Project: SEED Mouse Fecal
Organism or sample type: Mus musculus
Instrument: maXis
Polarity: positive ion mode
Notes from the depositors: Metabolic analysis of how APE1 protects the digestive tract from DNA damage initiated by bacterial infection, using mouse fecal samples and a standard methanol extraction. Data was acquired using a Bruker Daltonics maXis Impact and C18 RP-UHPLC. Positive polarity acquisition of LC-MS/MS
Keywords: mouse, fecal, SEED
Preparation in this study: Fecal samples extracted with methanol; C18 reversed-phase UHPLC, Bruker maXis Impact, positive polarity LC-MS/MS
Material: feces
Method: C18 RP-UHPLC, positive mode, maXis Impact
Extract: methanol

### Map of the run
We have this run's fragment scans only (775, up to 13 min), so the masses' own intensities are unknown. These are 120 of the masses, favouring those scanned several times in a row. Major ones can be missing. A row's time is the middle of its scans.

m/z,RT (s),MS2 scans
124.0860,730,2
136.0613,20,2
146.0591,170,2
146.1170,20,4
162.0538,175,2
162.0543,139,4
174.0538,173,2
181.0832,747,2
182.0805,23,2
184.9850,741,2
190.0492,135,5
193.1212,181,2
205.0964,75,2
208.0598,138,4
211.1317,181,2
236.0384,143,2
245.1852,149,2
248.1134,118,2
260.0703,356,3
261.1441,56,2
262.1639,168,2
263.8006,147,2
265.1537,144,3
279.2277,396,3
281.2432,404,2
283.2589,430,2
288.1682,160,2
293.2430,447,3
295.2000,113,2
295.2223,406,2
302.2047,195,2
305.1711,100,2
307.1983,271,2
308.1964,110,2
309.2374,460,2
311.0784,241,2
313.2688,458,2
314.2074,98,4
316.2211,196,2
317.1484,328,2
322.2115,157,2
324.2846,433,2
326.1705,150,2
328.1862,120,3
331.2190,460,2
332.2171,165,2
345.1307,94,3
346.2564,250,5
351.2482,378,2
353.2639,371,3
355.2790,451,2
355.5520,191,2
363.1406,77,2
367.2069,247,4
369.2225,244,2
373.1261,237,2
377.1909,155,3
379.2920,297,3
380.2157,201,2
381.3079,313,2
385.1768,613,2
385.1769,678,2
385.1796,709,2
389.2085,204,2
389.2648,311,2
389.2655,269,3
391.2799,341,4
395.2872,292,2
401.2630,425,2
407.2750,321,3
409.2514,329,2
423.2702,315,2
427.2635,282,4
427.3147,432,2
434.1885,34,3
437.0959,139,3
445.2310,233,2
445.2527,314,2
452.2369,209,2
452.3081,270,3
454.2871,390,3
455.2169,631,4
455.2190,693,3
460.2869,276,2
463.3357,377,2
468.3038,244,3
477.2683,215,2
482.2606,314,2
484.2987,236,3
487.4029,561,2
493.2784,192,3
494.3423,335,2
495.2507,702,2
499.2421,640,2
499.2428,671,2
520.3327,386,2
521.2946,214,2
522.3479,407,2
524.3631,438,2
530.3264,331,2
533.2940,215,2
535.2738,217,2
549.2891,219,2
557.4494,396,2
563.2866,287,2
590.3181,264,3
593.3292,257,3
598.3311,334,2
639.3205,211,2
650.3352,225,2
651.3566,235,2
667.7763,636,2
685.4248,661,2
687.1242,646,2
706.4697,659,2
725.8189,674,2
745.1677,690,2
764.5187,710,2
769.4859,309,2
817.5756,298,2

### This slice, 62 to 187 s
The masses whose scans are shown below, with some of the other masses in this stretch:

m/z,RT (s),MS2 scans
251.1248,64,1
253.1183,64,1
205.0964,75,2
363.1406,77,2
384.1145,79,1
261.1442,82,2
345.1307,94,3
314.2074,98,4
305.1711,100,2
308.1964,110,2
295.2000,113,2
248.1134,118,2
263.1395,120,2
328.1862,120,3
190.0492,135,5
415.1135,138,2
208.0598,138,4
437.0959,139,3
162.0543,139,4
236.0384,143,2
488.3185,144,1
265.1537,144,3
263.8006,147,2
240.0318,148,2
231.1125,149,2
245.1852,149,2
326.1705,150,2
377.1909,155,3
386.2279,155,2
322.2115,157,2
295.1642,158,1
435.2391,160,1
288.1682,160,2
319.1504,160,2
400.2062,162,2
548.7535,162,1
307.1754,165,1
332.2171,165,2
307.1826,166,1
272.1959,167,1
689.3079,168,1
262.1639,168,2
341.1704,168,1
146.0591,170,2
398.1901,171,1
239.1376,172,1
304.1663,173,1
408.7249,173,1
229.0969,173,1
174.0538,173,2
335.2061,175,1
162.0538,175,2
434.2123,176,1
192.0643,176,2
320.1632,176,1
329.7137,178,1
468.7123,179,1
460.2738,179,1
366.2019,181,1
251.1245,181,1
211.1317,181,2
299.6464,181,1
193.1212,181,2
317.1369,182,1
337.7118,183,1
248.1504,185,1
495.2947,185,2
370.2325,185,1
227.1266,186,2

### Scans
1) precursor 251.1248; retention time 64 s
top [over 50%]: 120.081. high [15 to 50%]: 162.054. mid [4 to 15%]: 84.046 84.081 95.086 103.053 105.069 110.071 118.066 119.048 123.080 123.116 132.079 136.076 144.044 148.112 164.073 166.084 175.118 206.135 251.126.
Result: By mass alone: 148.112 C10H14N+, 120.081 C8H10N+, 95.086 C7H11+, 84.081 C5H10N+. Commonly read as 120.081 (phenylalanine immonium), though other structures fit.

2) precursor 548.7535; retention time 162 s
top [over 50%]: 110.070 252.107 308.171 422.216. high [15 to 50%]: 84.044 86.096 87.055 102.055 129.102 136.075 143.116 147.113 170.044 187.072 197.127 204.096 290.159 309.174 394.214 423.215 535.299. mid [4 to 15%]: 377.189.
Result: By mass alone: 102.055 C4H8NO2+, 87.055 C3H7N2O+, 86.096 C5H12N+, 84.044 C4H6NO+. Commonly read as 86.096 (leucine or isoleucine immonium), 84.044 (glutamate or glutamine fragment), though other structures fit.

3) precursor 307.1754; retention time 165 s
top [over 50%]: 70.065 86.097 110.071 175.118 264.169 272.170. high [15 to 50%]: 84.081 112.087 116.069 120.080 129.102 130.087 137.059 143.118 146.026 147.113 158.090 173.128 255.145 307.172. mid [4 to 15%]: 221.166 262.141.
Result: Precursor loses HNCO to 264.169. By mass alone: 130.087 C6H12NO2+, 120.080 C8H10N+, 116.069 C5H10NO2+, 86.097 C5H12N+, 84.081 C5H10N+, 70.065 C4H8N+. Commonly read as 120.080 (phenylalanine immonium), 86.097 (leucine or isoleucine immonium), 84.081 (lysine or pipecolate immonium), though other structures fit.

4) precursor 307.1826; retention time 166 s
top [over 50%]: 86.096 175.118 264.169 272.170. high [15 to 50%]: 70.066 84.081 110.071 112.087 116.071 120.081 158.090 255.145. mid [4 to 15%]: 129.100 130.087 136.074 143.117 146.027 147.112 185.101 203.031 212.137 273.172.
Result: By mass alone: 120.081 C8H10N+, 116.071 C5H10NO2+, 86.096 C5H12N+, 84.081 C5H10N+, 70.066 C4H8N+. Commonly read as 120.081 (phenylalanine immonium), 86.096 (leucine or isoleucine immonium), 84.081 (lysine or pipecolate immonium), though other structures fit.

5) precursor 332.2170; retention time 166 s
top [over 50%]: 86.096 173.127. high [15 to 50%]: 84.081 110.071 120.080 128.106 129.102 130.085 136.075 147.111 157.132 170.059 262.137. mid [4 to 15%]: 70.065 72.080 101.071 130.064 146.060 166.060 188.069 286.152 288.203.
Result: Ion C15H30N3O5+, likely [M+H]+ of C15H29N3O5; structure open. Estimated probability 0.90.
Structure candidates for C15H29N3O5 [M+H]+, most likely first: Ser-Leu-Leu, CC(C)CC(NC(=O)C(CC(C)C)NC(=O)C(N)CO)C(=O)O 0.08; Ser-Leu-Ile, CCC(C)C(NC(=O)C(CC(C)C)NC(=O)C(N)CO)C(=O)O 0.05; Ser-Ile-Ile, CCC(C)C(NC(=O)C(NC(=O)C(N)CO)C(C)CC)C(=O)O 0.05; Ser-Ile-Leu, CCC(C)C(NC(=O)C(N)CO)C(=O)NC(CC(C)C)C(=O)O 0.04; none of these 0.78
Peak formulas, by exact mass: 70.065: C4H8N+; 72.080: C4H10N+; 84.081: C5H10N+; 86.096: C5H12N+; 101.071: C4H9N2O+; 110.071: C5H8N3+; 120.080: C8H10N+; 128.106: C7H14NO+; 129.102: C6H13N2O+; 130.064: C9H8N+; 130.085: C6H12NO2+; 136.075: C8H10NO+; 146.060: C9H8NO+; 147.111: C6H15N2O2+ (loss of C9H15NO3); 157.132: C8H17N2O+ (loss of C7H13NO4); 166.060: C7H8N3O2+; 170.059: C11H8NO+; 173.127: C8H17N2O2+ (loss of C7H13NO3); 262.137: C10H20N3O5+ (loss of C5H10)

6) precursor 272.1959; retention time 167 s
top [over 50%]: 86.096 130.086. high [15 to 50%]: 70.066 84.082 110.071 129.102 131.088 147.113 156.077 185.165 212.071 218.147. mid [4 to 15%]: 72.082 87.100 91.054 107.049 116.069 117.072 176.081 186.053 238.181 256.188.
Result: By mass alone: 116.069 C5H10NO2+, 86.096 C5H12N+, 84.082 C5H10N+, 72.082 C4H10N+, 70.066 C4H8N+. Commonly read as 86.096 (leucine or isoleucine immonium), 84.082 (lysine or pipecolate immonium), 70.066 (proline immonium), though other structures fit. Tentative formulas, best first: C13H26N3O3+, score 0.39.

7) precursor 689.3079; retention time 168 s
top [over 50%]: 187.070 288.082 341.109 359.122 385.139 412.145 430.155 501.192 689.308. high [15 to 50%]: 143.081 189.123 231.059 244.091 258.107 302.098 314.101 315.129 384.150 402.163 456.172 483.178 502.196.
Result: Ion formula probably C27H45N8O13+. Estimated probability 0.69.
Peak formulas, by exact mass: 143.081: C6H11N2O2+; 189.123: C8H17N2O3+; 385.139: C9H21N8O9+; 689.308: C27H45N8O13+ (precursor)

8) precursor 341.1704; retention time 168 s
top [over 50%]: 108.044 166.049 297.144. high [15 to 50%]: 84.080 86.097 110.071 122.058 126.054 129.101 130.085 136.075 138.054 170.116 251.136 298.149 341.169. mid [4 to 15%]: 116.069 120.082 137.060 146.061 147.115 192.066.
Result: By mass alone: 116.069 C5H10NO2+, 86.097 C5H12N+, 84.080 C5H10N+. Commonly read as 86.097 (leucine or isoleucine immonium), 84.080 (lysine or pipecolate immonium), though other structures fit. Tentative formulas, best first: C16H25N2O6+, score 0.11.

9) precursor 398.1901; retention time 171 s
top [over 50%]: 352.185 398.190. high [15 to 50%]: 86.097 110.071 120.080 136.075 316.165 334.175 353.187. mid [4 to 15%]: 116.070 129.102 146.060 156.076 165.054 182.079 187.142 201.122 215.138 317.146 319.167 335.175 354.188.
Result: Precursor loses CH2O2 to 352.185, CH2O2 + H2O to 334.175. Tentative formulas, best first: C18H28N3O7+, score 0.62. The first would be C18H27N3O7 as [M+H]+. Assuming C18H28N3O7+: assigned product ions: 352.185 C17H26N3O5+, 334.175 C17H24N3O4+, 319.167 C17H23N2O4+, 316.165 C17H22N3O3+, 215.138 C10H19N2O3+, 201.122 C9H17N2O3+, 187.142 C9H19N2O2+, 182.079 C9H12NO3+, 165.054 C9H9O3+, 156.076 C6H10N3O2+, 146.060 C9H8NO+, 136.075 C8H10NO+, 129.102 C6H13N2O+, 120.080 C8H10N+, 116.070 C5H10NO2+, 110.071 C5H8N3+, 86.097 C5H12N+.

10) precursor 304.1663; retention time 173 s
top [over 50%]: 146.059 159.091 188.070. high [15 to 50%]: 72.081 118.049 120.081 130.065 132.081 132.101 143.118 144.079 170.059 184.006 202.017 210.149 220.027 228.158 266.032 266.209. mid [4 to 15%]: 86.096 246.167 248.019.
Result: [M+H]+ of C16H21N3O3; a weak lead is Val-trp, CC(C)C(N)C(=O)NC(Cc1c[nH]c2ccccc12)C(=O)O or something close to it. Estimated probability 0.66. Likely class: Carboxylic acids and derivatives.
Structure candidates for C16H21N3O3 [M+H]+, most likely first: Val-trp, CC(C)C(N)C(=O)NC(Cc1c[nH]c2ccccc12)C(=O)O 0.47; 2-(2-aminopentanoylamino)-3-(1H-indol-3-yl)propanoic acid, CCCC(N)C(=O)NC(Cc1c[nH]c2ccccc12)C(=O)O 0.05; none of these 0.48
Peak formulas, by exact mass: 72.081: C4H10N+; 86.096: C5H12N+; 118.049: C4H8NO3+ (loss of C12H14N2); 120.081: C8H10N+ (loss of C8H12N2O3); 130.065: C9H8N+ (loss of C7H14N2O3); 132.081: C9H10N+ (loss of C7H12N2O3); 132.101: C6H14NO2+ (loss of C10H8N2O); 143.118: C7H15N2O+ (loss of C9H7NO2); 144.079: C10H10N+ (loss of C6H12N2O3); 146.059: C9H8NO+ (loss of C7H14N2O2); 159.091: C10H11N2+ (loss of C6H11NO3); 170.059: C11H8NO+ (loss of C5H14N2O2); 188.070: C11H10NO2+ (loss of C5H12N2O); 210.149: C12H20NO2+ (loss of C4H2N2O)

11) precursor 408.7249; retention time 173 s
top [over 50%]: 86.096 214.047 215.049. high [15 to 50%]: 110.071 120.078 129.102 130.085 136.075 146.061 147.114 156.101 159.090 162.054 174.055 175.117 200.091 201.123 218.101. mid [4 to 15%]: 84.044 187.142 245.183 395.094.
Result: By mass alone: 86.096 C5H12N+. Commonly read as 86.096 (leucine or isoleucine immonium), though other structures fit.

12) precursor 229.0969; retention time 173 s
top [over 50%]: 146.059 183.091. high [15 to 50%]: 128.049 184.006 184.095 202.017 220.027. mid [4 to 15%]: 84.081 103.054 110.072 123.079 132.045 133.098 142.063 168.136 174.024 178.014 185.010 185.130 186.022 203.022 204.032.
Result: [M+H]+ of C13H12N2O2; best candidate, uncertain: CC1=NC(C(=O)O)Cc2c1[nH]c1ccccc21. A better scan would help confirm this. Estimated probability 0.56.
Structure candidates for C13H12N2O2 [M+H]+, most likely first: CC1=NC(C(=O)O)Cc2c1[nH]c1ccccc21 0.56; none of these 0.44
Peak formulas, by exact mass: 103.054: C8H7+ (loss of C5H6N2O2); 128.049: C9H6N+ (loss of C4H7NO2); 132.045: C8H6NO+ (loss of C5H7NO); 142.063: C10H8N+ (loss of C3H5NO2); 146.059: C9H8NO+ (loss of C4H5NO); 183.091: C12H11N2+ (loss of CH2O2)

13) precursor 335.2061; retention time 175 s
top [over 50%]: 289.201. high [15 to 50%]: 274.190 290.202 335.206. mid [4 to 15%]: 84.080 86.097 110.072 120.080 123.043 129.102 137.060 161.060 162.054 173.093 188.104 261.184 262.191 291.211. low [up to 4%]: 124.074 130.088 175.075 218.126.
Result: Precursor loses CH2O2 to 289.201. By mass alone: 86.097 C5H12N+, 84.080 C5H10N+. Tentative formulas, best first: C17H27N4O3+, score 0.34.

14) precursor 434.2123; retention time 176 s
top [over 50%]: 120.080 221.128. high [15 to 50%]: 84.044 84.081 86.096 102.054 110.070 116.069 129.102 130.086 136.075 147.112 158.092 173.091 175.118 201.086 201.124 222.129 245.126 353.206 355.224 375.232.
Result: By mass alone: 116.069 C5H10NO2+, 102.054 C4H8NO2+, 86.096 C5H12N+, 84.081 C5H10N+. Commonly read as 86.096 (leucine or isoleucine immonium), 84.081 (lysine or pipecolate immonium), though other structures fit. Tentative formulas, best first: C18H32N3O9+, score 0.15.

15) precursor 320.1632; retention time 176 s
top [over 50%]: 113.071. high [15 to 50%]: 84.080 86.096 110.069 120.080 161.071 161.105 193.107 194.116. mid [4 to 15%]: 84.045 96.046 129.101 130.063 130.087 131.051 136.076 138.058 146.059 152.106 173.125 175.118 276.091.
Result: By mass alone: 86.096 C5H12N+, 84.080 C5H10N+, 84.045 C4H6NO+. Commonly read as 86.096 (leucine or isoleucine immonium), 84.080 (lysine or pipecolate immonium), though other structures fit. Tentative formulas, best first: C13H26N3O4S+, score 0.11.

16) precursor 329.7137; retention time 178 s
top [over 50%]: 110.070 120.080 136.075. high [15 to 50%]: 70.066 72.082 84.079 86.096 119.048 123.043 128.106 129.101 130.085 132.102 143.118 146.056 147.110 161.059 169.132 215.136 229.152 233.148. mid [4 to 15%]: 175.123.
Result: By mass alone: 86.096 C5H12N+, 84.079 C5H10N+, 72.082 C4H10N+, 70.066 C4H8N+. Commonly read as 86.096 (leucine or isoleucine immonium), 84.079 (lysine or pipecolate immonium), 70.066 (proline immonium), though other structures fit.

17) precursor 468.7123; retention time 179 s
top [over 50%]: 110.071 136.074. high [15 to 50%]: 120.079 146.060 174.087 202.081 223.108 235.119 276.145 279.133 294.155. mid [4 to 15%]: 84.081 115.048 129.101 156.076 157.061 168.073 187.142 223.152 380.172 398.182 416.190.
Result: By mass alone: 115.048 C4H7N2O2+, 84.081 C5H10N+.

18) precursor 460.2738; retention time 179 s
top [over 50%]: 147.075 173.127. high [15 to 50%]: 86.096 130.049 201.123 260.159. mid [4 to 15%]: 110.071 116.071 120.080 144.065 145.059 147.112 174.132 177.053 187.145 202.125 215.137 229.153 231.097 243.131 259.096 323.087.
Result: Ion C20H38N5O7+, likely [M+H]+ of C20H37N5O7; structure open. Estimated probability 0.89.
Peak formulas, by exact mass: 86.096: C5H12N+; 110.071: C5H8N3+; 116.071: C5H10NO2+; 120.080: C8H10N+; 130.049: C5H8NO3+; 144.065: C6H10NO3+; 145.059: C5H9N2O3+; 147.075: C5H11N2O3+; 147.112: C6H15N2O2+; 173.127: C8H17N2O2+; 177.053: C10H9O3+; 187.145: C9H19N2O2+; 201.123: C9H17N2O3+; 215.137: C10H19N2O3+; 229.153: C11H21N2O3+; 231.097: C9H15N2O5+; 260.159: C11H22N3O4+

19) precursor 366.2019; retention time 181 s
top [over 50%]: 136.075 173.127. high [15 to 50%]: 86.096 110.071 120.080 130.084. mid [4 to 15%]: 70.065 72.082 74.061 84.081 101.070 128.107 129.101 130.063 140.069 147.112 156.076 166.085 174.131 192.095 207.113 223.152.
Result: Ion C18H28N3O5+, likely [M+H]+ of C18H27N3O5; structure open. Estimated probability 0.74.
Peak formulas, by exact mass: 70.065: C4H8N+; 72.082: C4H10N+; 74.061: C3H8NO+; 84.081: C5H10N+; 86.096: C5H12N+; 101.070: C4H9N2O+; 110.071: C5H8N3+; 120.080: C8H10N+; 128.107: C7H14NO+; 129.101: C6H13N2O+; 130.084: C6H12NO2+; 136.075: C8H10NO+; 140.069: C7H10NO2+; 147.112: C6H15N2O2+; 156.076: C6H10N3O2+; 166.085: C9H12NO2+; 173.127: C8H17N2O2+ (loss of C10H11NO3); 192.095: C6H14N3O4+ (loss of C12H14O); 207.113: C11H15N2O2+ (loss of C7H13NO3); 223.152: C10H23O5+ (loss of C8H5N3)

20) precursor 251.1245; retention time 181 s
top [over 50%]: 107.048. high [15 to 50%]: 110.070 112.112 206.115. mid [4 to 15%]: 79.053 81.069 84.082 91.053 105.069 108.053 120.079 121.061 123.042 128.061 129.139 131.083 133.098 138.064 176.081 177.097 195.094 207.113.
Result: By mass alone: 129.139 C7H17N2+, 84.082 C5H10N+.

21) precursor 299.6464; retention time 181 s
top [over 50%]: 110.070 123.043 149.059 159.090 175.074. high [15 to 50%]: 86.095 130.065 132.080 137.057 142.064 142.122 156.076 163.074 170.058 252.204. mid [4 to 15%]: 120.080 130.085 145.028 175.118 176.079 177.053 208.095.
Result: By mass alone: 86.095 C5H12N+. Commonly read as 86.095 (leucine or isoleucine immonium), though other structures fit.

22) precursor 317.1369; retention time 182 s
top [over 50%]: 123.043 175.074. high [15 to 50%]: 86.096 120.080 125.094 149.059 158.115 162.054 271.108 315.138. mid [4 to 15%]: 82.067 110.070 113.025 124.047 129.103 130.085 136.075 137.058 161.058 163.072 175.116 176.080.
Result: By mass alone: 129.103 C6H13N2O+, 86.096 C5H12N+. Commonly read as 86.096 (leucine or isoleucine immonium), though other structures fit.

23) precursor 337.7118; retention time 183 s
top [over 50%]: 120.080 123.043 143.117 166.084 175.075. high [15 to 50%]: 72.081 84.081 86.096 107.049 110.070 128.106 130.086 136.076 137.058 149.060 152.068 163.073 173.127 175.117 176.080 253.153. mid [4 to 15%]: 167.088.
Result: By mass alone: 86.096 C5H12N+, 84.081 C5H10N+, 72.081 C4H10N+. Commonly read as 86.096 (leucine or isoleucine immonium), 84.081 (lysine or pipecolate immonium), though other structures fit.

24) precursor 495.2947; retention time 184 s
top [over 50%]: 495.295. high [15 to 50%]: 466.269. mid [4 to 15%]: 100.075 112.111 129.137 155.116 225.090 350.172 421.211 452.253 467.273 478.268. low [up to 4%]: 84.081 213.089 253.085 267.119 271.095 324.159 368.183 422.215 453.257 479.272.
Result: Ion C28H39N4O4+, likely [M+H]+ of C28H38N4O4; structure open. Estimated probability 0.75. Likely class: Macrolactams.
Structure candidates for C28H38N4O4 [M+H]+, most likely first: O=C1CC2NCCCNCCCCN(CCCN1)C(=O)CCc1ccc(O)c(c1)Oc1ccc2cc1 (in silico) 0.17; none of these 0.83
Peak formulas, by exact mass: 84.081: C5H10N+; 100.075: C5H10NO+; 112.111: C7H14N+; 129.137: C7H17N2+; 155.116: C8H15N2O+; 213.089: C14H13O2+; 225.090: C15H13O2+; 253.085: C16H13O3+; 324.159: C20H22NO3+ (loss of C8H17N3O); 350.172: C22H24NO3+ (loss of C6H15N3O); 368.183: C22H26NO4+ (loss of C6H13N3); 421.211: C25H29N2O4+ (loss of C3H10N2); 452.253: C26H34N3O4+ (loss of C2H5N); 466.269: C27H36N3O4+ (loss of CH3N); 478.268: C28H36N3O4+ (loss of NH3); 495.295: C28H39N4O4+ (precursor)

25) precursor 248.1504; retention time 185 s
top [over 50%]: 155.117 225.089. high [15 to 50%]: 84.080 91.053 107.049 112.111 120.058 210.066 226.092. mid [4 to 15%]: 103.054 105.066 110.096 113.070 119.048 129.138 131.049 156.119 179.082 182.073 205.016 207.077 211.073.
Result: By mass alone: 129.138 C7H17N2+, 112.111 C7H14N+, 110.096 C7H12N+, 84.080 C5H10N+. Commonly read as 84.080 (lysine or pipecolate immonium), though other structures fit.

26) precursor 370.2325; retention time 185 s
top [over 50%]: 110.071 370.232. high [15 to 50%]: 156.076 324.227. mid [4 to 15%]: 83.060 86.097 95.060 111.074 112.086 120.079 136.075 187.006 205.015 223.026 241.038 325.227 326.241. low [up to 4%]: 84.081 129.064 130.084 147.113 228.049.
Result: Ion formula probably C18H32N3O5+. Estimated probability 0.56.
Peak formulas, by exact mass: 83.060: C4H7N2+; 86.097: C5H12N+; 95.060: C5H7N2+; 110.071: C5H8N3+; 112.086: C5H10N3+; 120.079: C8H10N+; 136.075: C8H10NO+; 156.076: C6H10N3O2+; 324.227: C17H30N3O3+ (loss of CH2O2); 326.241: C17H32N3O3+ (loss of CO2); 370.232: C18H32N3O5+ (precursor)

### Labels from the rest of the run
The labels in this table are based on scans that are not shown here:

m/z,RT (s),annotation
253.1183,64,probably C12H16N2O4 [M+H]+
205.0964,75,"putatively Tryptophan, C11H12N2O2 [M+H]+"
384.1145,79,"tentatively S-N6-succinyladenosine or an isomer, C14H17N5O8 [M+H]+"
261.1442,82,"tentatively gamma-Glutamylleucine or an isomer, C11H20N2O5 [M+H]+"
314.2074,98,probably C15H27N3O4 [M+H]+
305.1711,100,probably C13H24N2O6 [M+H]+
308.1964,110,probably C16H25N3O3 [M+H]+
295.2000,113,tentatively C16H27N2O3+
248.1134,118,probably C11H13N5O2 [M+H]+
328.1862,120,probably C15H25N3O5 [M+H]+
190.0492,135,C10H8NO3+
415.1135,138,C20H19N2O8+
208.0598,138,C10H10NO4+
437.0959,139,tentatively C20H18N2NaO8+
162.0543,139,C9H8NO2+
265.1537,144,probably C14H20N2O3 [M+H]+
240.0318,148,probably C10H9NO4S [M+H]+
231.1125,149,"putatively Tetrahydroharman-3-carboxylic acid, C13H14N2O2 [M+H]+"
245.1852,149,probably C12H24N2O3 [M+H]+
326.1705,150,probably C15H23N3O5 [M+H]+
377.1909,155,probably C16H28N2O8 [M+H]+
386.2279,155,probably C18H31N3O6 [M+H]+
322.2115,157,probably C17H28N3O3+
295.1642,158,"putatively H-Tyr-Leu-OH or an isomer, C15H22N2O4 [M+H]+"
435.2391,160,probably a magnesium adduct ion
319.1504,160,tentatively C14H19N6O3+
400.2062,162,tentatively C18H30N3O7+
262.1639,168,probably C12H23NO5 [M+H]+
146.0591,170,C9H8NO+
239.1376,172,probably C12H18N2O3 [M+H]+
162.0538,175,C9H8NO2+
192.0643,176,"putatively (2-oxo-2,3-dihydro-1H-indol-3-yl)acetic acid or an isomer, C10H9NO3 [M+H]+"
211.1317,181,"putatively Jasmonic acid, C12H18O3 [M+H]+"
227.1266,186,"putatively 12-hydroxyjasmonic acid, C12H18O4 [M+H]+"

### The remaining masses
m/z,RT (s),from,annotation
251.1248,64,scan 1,unassigned
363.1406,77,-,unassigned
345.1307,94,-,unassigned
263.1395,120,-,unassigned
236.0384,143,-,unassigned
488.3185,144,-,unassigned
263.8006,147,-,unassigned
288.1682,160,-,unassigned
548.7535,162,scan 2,unassigned
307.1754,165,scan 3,unassigned
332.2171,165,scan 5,probably C15H29N3O5 [M+H]+
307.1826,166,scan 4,unassigned
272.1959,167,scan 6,unassigned
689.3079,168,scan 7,tentatively C27H45N8O13+
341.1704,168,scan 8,unassigned
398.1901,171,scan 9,unassigned
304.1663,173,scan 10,"tentatively Val-trp or an isomer, C16H21N3O3 [M+H]+"
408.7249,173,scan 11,unassigned
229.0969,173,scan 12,"tentatively CC1=NC(C(=O)O)Cc2c1[nH]c1ccccc21, C13H12N2O2 [M+H]+"
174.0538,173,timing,"probably [M+H-H2O]+ of the molecule that gives 192.0643 (putatively (2-oxo-2,3-dihydro-1H-indol-3-yl)acetic acid or an isomer)"
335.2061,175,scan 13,unassigned
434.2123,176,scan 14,unassigned
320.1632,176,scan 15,unassigned
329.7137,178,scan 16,unassigned
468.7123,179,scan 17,unassigned
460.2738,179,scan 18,probably C20H37N5O7 [M+H]+
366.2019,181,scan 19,probably C18H27N3O5 [M+H]+
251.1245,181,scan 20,unassigned
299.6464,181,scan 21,unassigned
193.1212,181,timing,probably [M+H-H2O]+ of the molecule that gives 211.1317 (putatively Jasmonic acid)
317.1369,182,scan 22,unassigned
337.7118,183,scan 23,unassigned
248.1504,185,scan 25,unassigned
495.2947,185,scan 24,probably C28H38N4O4 [M+H]+
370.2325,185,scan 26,tentatively C18H32N3O5+

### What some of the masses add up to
- At 176 s, 2 masses probably come from one molecule, putatively (2-oxo-2,3-dihydro-1H-indol-3-yl)acetic acid or an isomer (C10H9NO3): 192.0643 [M+H]+ and 174.0538 [M+H-H2O]+.
- At 181 s, 2 masses probably come from one molecule, putatively Jasmonic acid (C12H18O3): 211.1317 [M+H]+ and 193.1212 [M+H-H2O]+.